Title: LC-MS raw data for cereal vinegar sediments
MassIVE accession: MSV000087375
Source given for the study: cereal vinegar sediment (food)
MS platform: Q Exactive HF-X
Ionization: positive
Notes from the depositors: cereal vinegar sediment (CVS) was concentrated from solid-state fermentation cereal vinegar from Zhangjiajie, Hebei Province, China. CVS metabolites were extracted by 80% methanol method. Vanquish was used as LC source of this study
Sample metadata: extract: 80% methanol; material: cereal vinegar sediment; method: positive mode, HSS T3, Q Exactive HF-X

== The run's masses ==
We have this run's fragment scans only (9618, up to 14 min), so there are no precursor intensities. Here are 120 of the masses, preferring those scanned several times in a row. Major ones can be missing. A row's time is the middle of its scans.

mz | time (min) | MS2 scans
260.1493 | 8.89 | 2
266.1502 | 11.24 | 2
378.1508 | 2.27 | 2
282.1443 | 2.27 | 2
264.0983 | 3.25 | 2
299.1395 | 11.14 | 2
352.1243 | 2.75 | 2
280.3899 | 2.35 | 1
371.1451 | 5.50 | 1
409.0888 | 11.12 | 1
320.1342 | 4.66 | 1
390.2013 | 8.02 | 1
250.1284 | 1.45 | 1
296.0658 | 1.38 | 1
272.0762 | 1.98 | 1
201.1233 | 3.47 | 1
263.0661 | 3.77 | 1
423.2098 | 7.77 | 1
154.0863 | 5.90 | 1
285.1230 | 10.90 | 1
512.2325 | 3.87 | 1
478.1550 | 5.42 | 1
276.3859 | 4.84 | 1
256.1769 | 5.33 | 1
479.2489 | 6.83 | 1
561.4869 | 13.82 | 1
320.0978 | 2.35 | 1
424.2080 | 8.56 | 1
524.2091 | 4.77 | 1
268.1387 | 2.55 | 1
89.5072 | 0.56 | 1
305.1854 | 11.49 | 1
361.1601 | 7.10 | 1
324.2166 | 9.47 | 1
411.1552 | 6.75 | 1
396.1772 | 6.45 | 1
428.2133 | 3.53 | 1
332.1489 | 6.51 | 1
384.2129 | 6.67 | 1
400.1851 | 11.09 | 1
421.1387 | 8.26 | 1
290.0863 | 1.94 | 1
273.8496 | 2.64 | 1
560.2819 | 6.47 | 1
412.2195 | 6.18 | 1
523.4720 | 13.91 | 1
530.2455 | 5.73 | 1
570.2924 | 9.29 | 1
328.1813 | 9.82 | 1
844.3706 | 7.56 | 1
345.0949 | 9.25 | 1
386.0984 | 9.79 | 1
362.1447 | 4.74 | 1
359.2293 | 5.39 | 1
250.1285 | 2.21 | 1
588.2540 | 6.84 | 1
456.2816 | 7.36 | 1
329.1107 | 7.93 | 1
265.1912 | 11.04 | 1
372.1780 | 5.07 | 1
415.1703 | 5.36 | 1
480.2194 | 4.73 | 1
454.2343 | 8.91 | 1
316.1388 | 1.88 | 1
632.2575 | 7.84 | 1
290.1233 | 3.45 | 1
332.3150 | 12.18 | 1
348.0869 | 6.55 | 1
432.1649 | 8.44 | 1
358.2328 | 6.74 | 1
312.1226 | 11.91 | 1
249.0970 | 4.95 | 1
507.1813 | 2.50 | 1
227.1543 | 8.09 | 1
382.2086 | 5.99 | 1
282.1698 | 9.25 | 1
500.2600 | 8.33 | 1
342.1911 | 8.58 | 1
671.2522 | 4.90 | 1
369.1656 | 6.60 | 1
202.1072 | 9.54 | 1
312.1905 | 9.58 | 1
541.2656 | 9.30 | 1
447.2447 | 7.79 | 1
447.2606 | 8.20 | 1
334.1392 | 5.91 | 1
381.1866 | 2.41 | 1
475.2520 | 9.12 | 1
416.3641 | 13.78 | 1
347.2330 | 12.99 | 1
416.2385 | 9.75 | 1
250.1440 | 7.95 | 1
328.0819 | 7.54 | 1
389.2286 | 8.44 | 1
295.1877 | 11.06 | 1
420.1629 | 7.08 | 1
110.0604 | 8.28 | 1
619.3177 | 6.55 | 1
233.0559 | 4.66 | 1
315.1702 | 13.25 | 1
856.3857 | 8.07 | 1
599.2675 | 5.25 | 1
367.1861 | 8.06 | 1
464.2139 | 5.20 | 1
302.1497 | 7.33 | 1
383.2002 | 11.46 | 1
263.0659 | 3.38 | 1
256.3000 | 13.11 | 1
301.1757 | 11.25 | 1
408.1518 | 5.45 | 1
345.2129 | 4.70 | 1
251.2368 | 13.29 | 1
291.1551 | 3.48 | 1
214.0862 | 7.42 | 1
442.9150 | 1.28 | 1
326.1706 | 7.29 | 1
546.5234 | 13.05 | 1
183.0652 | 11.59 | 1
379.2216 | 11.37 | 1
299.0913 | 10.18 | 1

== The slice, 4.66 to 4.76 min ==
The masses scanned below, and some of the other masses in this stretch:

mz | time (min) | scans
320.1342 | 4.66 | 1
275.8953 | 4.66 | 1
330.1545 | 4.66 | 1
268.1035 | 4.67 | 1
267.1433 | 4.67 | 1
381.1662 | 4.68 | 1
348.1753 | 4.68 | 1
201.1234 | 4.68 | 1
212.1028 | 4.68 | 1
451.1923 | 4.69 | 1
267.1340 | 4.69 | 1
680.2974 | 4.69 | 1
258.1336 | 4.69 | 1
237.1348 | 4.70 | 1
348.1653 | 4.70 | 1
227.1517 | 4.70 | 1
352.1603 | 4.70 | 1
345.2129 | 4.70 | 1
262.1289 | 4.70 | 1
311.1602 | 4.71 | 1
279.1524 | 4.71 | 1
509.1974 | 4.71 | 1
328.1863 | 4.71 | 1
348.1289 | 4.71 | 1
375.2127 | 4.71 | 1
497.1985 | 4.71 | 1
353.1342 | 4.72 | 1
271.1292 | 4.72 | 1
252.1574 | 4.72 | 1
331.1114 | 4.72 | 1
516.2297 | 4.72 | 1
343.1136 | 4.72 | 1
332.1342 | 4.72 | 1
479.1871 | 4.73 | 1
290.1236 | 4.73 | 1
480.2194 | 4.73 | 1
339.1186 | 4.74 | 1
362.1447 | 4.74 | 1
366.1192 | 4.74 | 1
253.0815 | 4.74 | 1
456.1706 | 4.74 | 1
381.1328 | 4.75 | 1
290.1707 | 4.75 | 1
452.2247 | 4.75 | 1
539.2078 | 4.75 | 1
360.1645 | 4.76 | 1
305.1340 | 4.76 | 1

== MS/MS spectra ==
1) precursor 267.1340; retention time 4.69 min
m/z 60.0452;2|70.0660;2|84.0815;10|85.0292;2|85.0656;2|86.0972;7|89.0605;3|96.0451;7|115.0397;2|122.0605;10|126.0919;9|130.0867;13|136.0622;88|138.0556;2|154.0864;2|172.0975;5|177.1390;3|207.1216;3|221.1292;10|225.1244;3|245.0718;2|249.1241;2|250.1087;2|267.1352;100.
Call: Tentative composition C13H19N2O4+. A better scan would help confirm this.

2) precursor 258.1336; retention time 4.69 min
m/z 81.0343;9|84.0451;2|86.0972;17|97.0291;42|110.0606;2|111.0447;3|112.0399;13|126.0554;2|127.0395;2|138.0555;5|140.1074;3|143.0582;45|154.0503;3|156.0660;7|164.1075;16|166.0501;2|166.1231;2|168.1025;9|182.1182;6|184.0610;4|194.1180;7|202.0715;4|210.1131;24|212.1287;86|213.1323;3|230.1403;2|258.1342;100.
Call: The ion is C12H20NO5+. (p = 0.99). Likely class: Carboxylic acids and derivatives.
Assigned peaks: 258.1342 precursor; 212.1287 C11H18NO3+ loss of CH2O2; 210.1131 C11H16NO3+ loss of CH4O2; 202.0715 C8H12NO5+ loss of C4H8; 194.1180 C11H16NO2+ loss of CH2O2 + H2O; 184.0610 C8H10NO4+ loss of C4H10O; 182.1182 C10H16NO2+ loss of C2H4O3; 168.1025 C9H14NO2+ loss of C3H6O3; 164.1075 C10H14NO+ loss of C2H6O4; 156.0660 C7H10NO3+; 138.0555 C7H8NO2+; 112.0399 C5H6NO2+; 97.0291 C5H5O2+; 86.0972 C5H12N+; 81.0343 C5H5O+

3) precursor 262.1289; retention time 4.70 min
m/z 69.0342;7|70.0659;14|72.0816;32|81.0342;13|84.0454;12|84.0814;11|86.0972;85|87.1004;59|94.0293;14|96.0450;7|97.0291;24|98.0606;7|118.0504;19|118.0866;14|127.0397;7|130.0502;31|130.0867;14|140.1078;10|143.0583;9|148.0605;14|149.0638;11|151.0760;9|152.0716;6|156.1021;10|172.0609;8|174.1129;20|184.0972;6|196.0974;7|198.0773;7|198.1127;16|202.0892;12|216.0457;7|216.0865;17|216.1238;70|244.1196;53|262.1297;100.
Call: The ion is C11H20NO6+. (p = 0.97). Likely class: Carboxylic acids and derivatives.
Assigned peaks: 262.1297 precursor; 244.1196 C11H18NO5+ loss of H2O; 216.1238 C10H18NO4+ loss of CH2O2; 198.1127 C10H16NO3+ loss of CH2O2 + H2O; 198.0773 C9H12NO4+; 196.0974 C10H14NO3+; 184.0972 C9H14NO3+ loss of C2H6O3; 174.1129 C8H16NO3+ loss of C3H4O3; 172.0609 C7H10NO4+ loss of C4H10O2; 156.1021 C8H14NO2+; 152.0716 C8H10NO2+; 151.0760 C9H11O2+; 148.0605 C5H10NO4+; 140.1078 C8H14NO+; 130.0867 C6H12NO2+; 130.0502 C5H8NO3+; 127.0397 C6H7O3+; 118.0866 C5H12NO2+; 118.0504 C4H8NO3+; 98.0606 C5H8NO+; 97.0291 C5H5O2+; 96.0450 C5H6NO+; 94.0293 C5H4NO+; 86.0972 C5H12N+; 84.0814 C5H10N+; 84.0454 C4H6NO+; 81.0342 C5H5O+; 72.0816 C4H10N+; 70.0659 C4H8N+; 69.0342 C4H5O+

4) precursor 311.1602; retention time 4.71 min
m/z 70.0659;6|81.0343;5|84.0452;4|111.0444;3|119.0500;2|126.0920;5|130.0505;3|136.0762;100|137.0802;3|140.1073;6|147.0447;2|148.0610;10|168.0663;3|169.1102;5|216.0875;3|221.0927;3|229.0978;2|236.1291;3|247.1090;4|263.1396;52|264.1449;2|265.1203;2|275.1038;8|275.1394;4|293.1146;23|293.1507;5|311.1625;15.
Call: Tentative composition C15H23N2O5+. This ion alone may not settle the call. (p = 0.82).
Assigned peaks: 311.1625 precursor; 293.1507 C15H21N2O4+ loss of H2O; 275.1394 C15H19N2O3+ loss of 2 H2O; 263.1396 C14H19N2O3+ loss of CH4O2; 148.0610 C5H10NO4+; 140.1073 C8H14NO+; 136.0762 C8H10NO+; 126.0920 C7H12NO+; 81.0343 C5H5O+; 70.0659 C4H8N+

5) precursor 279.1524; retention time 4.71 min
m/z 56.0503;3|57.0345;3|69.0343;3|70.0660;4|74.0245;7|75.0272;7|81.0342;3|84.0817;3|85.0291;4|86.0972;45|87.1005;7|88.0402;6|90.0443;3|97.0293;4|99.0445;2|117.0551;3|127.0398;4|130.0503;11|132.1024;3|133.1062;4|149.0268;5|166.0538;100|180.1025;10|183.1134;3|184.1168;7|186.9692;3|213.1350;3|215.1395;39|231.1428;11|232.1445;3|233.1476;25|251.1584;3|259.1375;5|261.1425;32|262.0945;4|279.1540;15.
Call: Precursor loses H2O to 261.1425, CH2O2 to 233.1476. Small ions: 86.0972 C5H12N+, 74.0245 C2H4NO2+. No confident formula. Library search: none.

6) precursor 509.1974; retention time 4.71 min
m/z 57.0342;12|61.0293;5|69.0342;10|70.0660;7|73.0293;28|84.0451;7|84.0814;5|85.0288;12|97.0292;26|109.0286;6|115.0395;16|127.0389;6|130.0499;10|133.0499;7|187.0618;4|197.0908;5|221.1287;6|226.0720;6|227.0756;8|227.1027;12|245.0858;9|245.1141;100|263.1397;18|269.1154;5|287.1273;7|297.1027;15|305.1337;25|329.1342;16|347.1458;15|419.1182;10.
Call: Tentative composition C20H33N2O13+. (p = 0.82).
Assigned peaks: 347.1458 C14H23N2O8+; 269.1154 C12H17N2O5+; 263.1397 C14H19N2O3+; 245.1141 C10H17N2O5+; 227.1027 C10H15N2O4+; 226.0720 C10H12NO5+; 221.1287 C12H17N2O2+; 187.0618 C8H11O5+; 133.0499 C5H9O4+; 130.0499 C5H8NO3+; 127.0389 C6H7O3+; 115.0395 C5H7O3+; 109.0286 C6H5O2+; 97.0292 C5H5O2+; 85.0288 C4H5O2+; 84.0814 C5H10N+; 84.0451 C4H6NO+; 73.0293 C3H5O2+; 70.0660 C4H8N+; 69.0342 C4H5O+; 61.0293 C2H5O2+; 57.0342 C3H5O+

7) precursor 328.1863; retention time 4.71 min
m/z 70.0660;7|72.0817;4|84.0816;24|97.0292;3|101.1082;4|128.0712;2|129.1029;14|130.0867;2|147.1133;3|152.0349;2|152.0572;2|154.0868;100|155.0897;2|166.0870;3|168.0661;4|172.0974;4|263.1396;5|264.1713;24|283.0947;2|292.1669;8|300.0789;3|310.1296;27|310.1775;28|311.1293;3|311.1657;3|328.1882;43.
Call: Tentative composition C15H26N3O5+. (p = 0.84).
Assigned peaks: 328.1882 precursor; 310.1775 C15H24N3O4+ loss of H2O; 292.1669 C15H22N3O3+ loss of 2 H2O; 264.1713 C14H22N3O2+ loss of CH2O2 + H2O; 263.1396 C14H19N2O3+; 168.0661 C8H10NO3+; 154.0868 C8H12NO2+; 129.1029 C6H13N2O+; 84.0816 C5H10N+; 72.0817 C4H10N+; 70.0660 C4H8N+

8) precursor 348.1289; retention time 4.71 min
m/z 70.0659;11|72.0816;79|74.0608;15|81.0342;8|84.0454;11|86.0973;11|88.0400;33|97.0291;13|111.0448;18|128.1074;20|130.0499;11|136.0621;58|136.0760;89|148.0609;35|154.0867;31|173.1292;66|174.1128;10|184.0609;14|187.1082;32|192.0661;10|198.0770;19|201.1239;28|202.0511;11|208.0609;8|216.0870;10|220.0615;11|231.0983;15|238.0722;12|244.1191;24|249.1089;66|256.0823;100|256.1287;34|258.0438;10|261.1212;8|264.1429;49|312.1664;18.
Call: Precursor loses C5H8O4 to 216.0870. Small ions: 173.1292 C8H17N2O2+, 154.0867 C8H12NO2+, 136.0760 C8H10NO+, 136.0621 C5H6N5+, 130.0499 C5H8NO3+, 128.1074 C7H14NO+, 111.0448 C6H7O2+, 97.0291 C5H5O2+, 88.0400 C3H6NO2+, 86.0973 C5H12N+, 84.0454 C4H6NO+, 81.0342 C5H5O+, 74.0608 C3H8NO+, 72.0816 C4H10N+, 70.0659 C4H8N+. No confident formula. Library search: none.

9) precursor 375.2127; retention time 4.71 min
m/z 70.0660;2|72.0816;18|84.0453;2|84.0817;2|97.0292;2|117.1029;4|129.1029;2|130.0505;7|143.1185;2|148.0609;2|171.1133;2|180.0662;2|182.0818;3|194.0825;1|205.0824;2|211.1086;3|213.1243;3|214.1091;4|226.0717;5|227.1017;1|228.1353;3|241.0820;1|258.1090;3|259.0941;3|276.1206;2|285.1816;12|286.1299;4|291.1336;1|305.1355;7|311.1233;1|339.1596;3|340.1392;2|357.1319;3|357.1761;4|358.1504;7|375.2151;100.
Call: Small ions: 171.1133 C8H15N2O2+, 143.1185 C7H15N2O+, 130.0505 C5H8NO3+, 129.1029 C6H13N2O+, 117.1029 C5H13N2O+, 97.0292 C5H5O2+, 84.0817 C5H10N+, 84.0453 C4H6NO+, 72.0816 C4H10N+, 70.0660 C4H8N+. No confident formula. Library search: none.

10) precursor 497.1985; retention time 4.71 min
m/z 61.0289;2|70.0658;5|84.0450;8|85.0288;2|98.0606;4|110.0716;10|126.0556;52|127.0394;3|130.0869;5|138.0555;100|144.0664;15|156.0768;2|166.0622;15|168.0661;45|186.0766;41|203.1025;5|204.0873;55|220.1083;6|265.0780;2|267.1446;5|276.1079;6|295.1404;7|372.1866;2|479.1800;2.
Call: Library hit: (NAG)(NAM)-None; C19H32N2O13; [M+H]+; CC(=O)NC1C(OC2C(CO)OC(O)C(NC(C)=O)C2OC(C)C(=O)O)OC(CO)C(O)C1O. A positional isomer or stereoisomer could give the same spectrum.
Assigned peaks: 204.0873 C8H14NO5+ HexNAc oxonium; 186.0766 C8H12NO4+; 168.0661 C8H10NO3+; 144.0664 C6H10NO3+; 138.0555 C7H8NO2+; 126.0556 C6H8NO2+; 98.0606 C5H8NO+; 84.0450 C4H6NO+

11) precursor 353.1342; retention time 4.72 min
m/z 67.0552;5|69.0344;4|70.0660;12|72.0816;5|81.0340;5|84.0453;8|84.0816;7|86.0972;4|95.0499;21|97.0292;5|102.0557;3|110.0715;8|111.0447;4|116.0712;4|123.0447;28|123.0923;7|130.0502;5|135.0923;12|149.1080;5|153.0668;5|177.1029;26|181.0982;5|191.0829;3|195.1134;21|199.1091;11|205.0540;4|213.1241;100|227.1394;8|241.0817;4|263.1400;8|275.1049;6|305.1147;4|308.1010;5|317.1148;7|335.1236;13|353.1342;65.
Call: Tentative composition C16H21N2O7+. This ion alone may not settle the call. (p = 0.50).
Assigned peaks: 353.1342 precursor; 317.1148 C16H17N2O5+ loss of 2 H2O; 275.1049 C14H15N2O4+ loss of C2H6O3; 263.1400 C14H19N2O3+ loss of C2H2O4; 213.1241 C10H17N2O3+; 199.1091 C9H15N2O3+; 195.1134 C10H15N2O2+; 181.0982 C9H13N2O2+; 177.1029 C10H13N2O+; 153.0668 C7H9N2O2+; 149.1080 C9H13N2+; 135.0923 C8H11N2+; 130.0502 C5H8NO3+; 123.0923 C7H11N2+; 123.0447 C7H7O2+; 97.0292 C5H5O2+; 95.0499 C6H7O+; 86.0972 C5H12N+; 84.0816 C5H10N+; 84.0453 C4H6NO+; 81.0340 C5H5O+; 72.0816 C4H10N+; 70.0660 C4H8N+; 67.0552 C5H7+

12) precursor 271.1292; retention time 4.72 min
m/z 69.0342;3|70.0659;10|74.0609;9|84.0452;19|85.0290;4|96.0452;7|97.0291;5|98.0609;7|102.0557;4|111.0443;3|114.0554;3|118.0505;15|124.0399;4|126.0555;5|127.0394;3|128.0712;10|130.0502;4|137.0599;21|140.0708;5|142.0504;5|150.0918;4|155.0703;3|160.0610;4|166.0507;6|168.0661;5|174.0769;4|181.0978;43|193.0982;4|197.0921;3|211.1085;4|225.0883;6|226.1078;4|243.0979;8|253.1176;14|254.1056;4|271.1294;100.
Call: Tentative composition C12H19N2O5+. This ion alone may not settle the call. (p = 0.86).
Assigned peaks: 271.1294 precursor; 243.0979 C10H15N2O5+ loss of C2H4; 226.1078 C11H16NO4+ loss of CH3NO; 225.0883 C10H13N2O4+ loss of C2H6O; 211.1085 C10H15N2O3+ loss of C2H4O2; 197.0921 C9H13N2O3+ loss of C3H6O2; 193.0982 C10H13N2O2+ loss of C2H6O3; 181.0978 C9H13N2O2+ loss of C3H6O3; 174.0769 C7H12NO4+ loss of C5H7NO; 168.0661 C8H10NO3+; 166.0507 C8H8NO3+; 160.0610 C6H10NO4+; 155.0703 C8H11O3+; 150.0918 C9H12NO+; 142.0504 C6H8NO3+; 140.0708 C7H10NO2+; 137.0599 C8H9O2+; 130.0502 C5H8NO3+; 128.0712 C6H10NO2+; 127.0394 C6H7O3+; 126.0555 C6H8NO2+; 124.0399 C6H6NO2+; 118.0505 C4H8NO3+; 114.0554 C5H8NO2+; 111.0443 C6H7O2+; 102.0557 C4H8NO2+; 98.0609 C5H8NO+; 97.0291 C5H5O2+; 96.0452 C5H6NO+; 85.0290 C4H5O2+; 84.0452 C4H6NO+; 74.0609 C3H8NO+; 70.0659 C4H8N+; 69.0342 C4H5O+

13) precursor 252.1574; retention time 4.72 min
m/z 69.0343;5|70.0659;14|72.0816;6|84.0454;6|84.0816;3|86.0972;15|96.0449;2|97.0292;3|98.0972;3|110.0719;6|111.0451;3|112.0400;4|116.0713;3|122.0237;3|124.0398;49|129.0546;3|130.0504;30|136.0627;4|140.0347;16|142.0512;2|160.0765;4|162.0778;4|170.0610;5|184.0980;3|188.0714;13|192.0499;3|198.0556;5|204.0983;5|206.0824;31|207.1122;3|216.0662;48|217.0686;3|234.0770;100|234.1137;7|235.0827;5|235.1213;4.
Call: Small ions: 130.0504 C5H8NO3+, 86.0972 C5H12N+, 84.0454 C4H6NO+, 72.0816 C4H10N+, 70.0659 C4H8N+, 69.0343 C4H5O+. No confident formula. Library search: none.

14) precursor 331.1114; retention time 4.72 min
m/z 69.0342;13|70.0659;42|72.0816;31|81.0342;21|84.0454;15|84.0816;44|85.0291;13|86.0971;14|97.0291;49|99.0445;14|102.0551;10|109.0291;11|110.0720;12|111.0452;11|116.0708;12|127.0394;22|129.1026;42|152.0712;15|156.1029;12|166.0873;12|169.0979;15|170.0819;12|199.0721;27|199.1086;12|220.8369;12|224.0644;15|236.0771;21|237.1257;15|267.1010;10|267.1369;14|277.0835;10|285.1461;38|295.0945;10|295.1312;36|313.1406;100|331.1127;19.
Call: Small ions: 170.0819 C8H12NO3+, 169.0979 C8H13N2O2+, 166.0873 C9H12NO2+, 152.0712 C8H10NO2+, 129.1026 C6H13N2O+, 127.0394 C6H7O3+, 116.0708 C5H10NO2+, 111.0452 C6H7O2+, 110.0720 C5H8N3+, 109.0291 C6H5O2+, 102.0551 C4H8NO2+, 99.0445 C5H7O2+, 97.0291 C5H5O2+, 86.0971 C5H12N+, 85.0291 C4H5O2+, 84.0816 C5H10N+, 84.0454 C4H6NO+, 81.0342 C5H5O+, 72.0816 C4H10N+, 70.0659 C4H8N+, 69.0342 C4H5O+. No confident formula. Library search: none.

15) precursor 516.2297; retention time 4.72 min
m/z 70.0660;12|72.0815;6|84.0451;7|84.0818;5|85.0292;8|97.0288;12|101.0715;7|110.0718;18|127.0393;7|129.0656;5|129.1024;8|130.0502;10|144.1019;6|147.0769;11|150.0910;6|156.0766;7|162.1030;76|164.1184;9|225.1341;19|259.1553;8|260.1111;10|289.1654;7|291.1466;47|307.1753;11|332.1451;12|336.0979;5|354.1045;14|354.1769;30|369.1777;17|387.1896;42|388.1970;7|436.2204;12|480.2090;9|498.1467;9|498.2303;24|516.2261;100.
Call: Precursor loses C5H7NO3 to 387.1896. Small ions: 164.1184 C9H14N3+, 162.1030 C9H12N3+, 147.0769 C5H11N2O3+, 130.0502 C5H8NO3+, 127.0393 C6H7O3+, 110.0718 C5H8N3+, 101.0715 C4H9N2O+, 97.0288 C5H5O2+, 85.0292 C4H5O2+, 84.0451 C4H6NO+, 72.0815 C4H10N+, 70.0660 C4H8N+. Ranked ion formulas (unconfirmed): C21H34N5O10+ 0.09. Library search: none.

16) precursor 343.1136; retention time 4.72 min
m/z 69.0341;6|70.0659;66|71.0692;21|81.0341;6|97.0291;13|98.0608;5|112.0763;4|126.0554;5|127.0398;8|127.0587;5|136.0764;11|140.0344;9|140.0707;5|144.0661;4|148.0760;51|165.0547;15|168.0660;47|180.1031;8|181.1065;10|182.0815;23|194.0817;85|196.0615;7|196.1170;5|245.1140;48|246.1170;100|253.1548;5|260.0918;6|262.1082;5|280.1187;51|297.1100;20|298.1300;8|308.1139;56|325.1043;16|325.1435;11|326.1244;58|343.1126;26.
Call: Tentative composition C14H19N2O8+. This ion alone may not settle the call. (p = 0.76).
Assigned peaks: 343.1126 precursor; 325.1043 C14H17N2O7+ loss of H2O; 297.1100 C13H17N2O6+ loss of CH2O2; 245.1140 C10H17N2O5+ loss of C4H2O3; 196.0615 C9H10NO4+; 194.0817 C10H12NO3+; 182.0815 C9H12NO3+; 180.1031 C10H14NO2+; 168.0660 C8H10NO3+; 165.0547 C9H9O3+; 148.0760 C9H10NO+; 144.0661 C6H10NO3+; 140.0707 C7H10NO2+; 140.0344 C6H6NO3+; 136.0764 C8H10NO+; 127.0398 C6H7O3+; 126.0554 C6H8NO2+; 112.0763 C6H10NO+; 98.0608 C5H8NO+; 97.0291 C5H5O2+; 81.0341 C5H5O+; 70.0659 C4H8N+; 69.0341 C4H5O+

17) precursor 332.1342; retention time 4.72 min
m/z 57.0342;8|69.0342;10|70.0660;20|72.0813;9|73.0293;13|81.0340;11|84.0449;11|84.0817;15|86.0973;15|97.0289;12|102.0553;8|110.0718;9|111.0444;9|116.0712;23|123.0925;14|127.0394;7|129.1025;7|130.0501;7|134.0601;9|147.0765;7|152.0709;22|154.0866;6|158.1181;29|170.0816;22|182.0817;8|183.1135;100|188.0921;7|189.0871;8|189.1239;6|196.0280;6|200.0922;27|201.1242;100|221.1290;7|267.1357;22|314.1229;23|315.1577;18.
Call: Likely formula C14H21NO8 ([M+H]+, ion C14H22NO8+).

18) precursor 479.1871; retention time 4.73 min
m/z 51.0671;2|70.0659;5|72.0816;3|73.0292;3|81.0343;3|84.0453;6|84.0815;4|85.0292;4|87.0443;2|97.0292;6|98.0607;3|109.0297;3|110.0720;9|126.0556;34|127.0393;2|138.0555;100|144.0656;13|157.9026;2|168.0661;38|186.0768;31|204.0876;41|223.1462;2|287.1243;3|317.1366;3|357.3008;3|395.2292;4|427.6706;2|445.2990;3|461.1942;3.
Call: [M+H-H2O]+ of C19H32N2O13; probably (NAG)(NAM)-None, CC(=O)NC1C(OC2C(CO)OC(O)C(NC(C)=O)C2OC(C)C(=O)O)OC(CO)C(O)C1O or a near isomer. (p = 0.80). Likely class: Organooxygen compounds.
Chance of each structure: (NAG)(NAM)-None, CC(=O)NC1C(OC2C(CO)OC(O)C(NC(C)=O)C2OC(C)C(=O)O)OC(CO)C(O)C1O as [M+H-H2O]+: 24%; (NAG)(anNAM)-None, CC(=O)NC1C(OC2C3COC(O3)C(NC(C)=O)C2OC(C)C(=O)O)OC(CO)C(O)C1O as [M+H]+: 7%; beta-MurNAc-(1->4)-GlcpNAc, CC(=O)NC1C(O)OC(CO)C(OC2OC(CO)C(O)C(OC(C)C(=O)O)C2NC(C)=O)C1O as [M+H-H2O]+: 7%; CC(=O)NC1C(OC(=O)C(C)OC2C(O)C(CO)OC(O)C2NC(C)=O)OC(CO)C(O)C1O as [M+H-H2O]+: 3%; something else: 59%
Assigned peaks: 204.0876 C8H14NO5+; 186.0768 C8H12NO4+; 168.0661 C8H10NO3+; 144.0656 C6H10NO3+; 138.0555 C7H8NO2+; 126.0556 C6H8NO2+; 97.0292 C5H5O2+; 85.0292 C4H5O2+; 84.0815 C5H10N+; 84.0453 C4H6NO+; 70.0659 C4H8N+

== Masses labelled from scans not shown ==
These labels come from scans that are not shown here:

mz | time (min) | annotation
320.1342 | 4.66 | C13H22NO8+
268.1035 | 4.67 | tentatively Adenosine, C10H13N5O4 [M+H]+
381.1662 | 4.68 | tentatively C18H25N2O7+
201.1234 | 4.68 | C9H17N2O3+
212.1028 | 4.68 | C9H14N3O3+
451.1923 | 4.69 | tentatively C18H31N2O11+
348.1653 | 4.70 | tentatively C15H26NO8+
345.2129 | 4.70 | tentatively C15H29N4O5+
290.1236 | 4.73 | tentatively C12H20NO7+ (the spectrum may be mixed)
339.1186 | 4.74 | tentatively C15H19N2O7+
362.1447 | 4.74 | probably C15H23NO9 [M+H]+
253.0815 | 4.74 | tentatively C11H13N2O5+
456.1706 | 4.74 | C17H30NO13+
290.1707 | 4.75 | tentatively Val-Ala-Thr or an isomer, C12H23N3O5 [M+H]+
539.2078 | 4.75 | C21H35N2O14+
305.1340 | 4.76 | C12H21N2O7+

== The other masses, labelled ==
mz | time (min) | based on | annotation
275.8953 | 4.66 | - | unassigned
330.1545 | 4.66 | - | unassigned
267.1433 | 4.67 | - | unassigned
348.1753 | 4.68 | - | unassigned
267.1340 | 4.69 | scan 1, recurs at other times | tentatively C13H19N2O4+ (perhaps background, or a peak's tail)
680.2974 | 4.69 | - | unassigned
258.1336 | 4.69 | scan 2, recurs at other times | C12H20NO5+ (perhaps background, or a peak's tail)
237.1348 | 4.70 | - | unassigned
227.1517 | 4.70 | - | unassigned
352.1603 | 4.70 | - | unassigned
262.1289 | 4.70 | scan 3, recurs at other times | C11H20NO6+ (perhaps background, or a peak's tail)
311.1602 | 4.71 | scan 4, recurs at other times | tentatively C15H23N2O5+ (perhaps background, or a peak's tail)
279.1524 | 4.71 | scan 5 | unassigned
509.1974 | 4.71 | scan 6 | tentatively C20H33N2O13+
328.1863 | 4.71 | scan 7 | tentatively C15H26N3O5+
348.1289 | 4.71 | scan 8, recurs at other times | unassigned (perhaps background, or a peak's tail)
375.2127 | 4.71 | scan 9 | unassigned
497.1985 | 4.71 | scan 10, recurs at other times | putatively (NAG)(NAM)-None, C19H32N2O13 [M+H]+ (perhaps background, or a peak's tail)
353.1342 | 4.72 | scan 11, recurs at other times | tentatively C16H21N2O7+ (perhaps background, or a peak's tail)
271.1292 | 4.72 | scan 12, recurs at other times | tentatively C12H19N2O5+ (perhaps background, or a peak's tail)
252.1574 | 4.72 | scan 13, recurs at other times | unassigned (perhaps background, or a peak's tail)
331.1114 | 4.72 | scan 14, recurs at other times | unassigned (perhaps background, or a peak's tail)
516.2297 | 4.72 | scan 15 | unassigned
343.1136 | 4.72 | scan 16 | tentatively C14H19N2O8+
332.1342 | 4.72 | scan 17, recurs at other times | probably C14H21NO8 [M+H]+ (perhaps background, or a peak's tail)
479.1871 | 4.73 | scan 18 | likely (NAG)(NAM)-None or an isomer, C19H32N2O13 [M+H-H2O]+
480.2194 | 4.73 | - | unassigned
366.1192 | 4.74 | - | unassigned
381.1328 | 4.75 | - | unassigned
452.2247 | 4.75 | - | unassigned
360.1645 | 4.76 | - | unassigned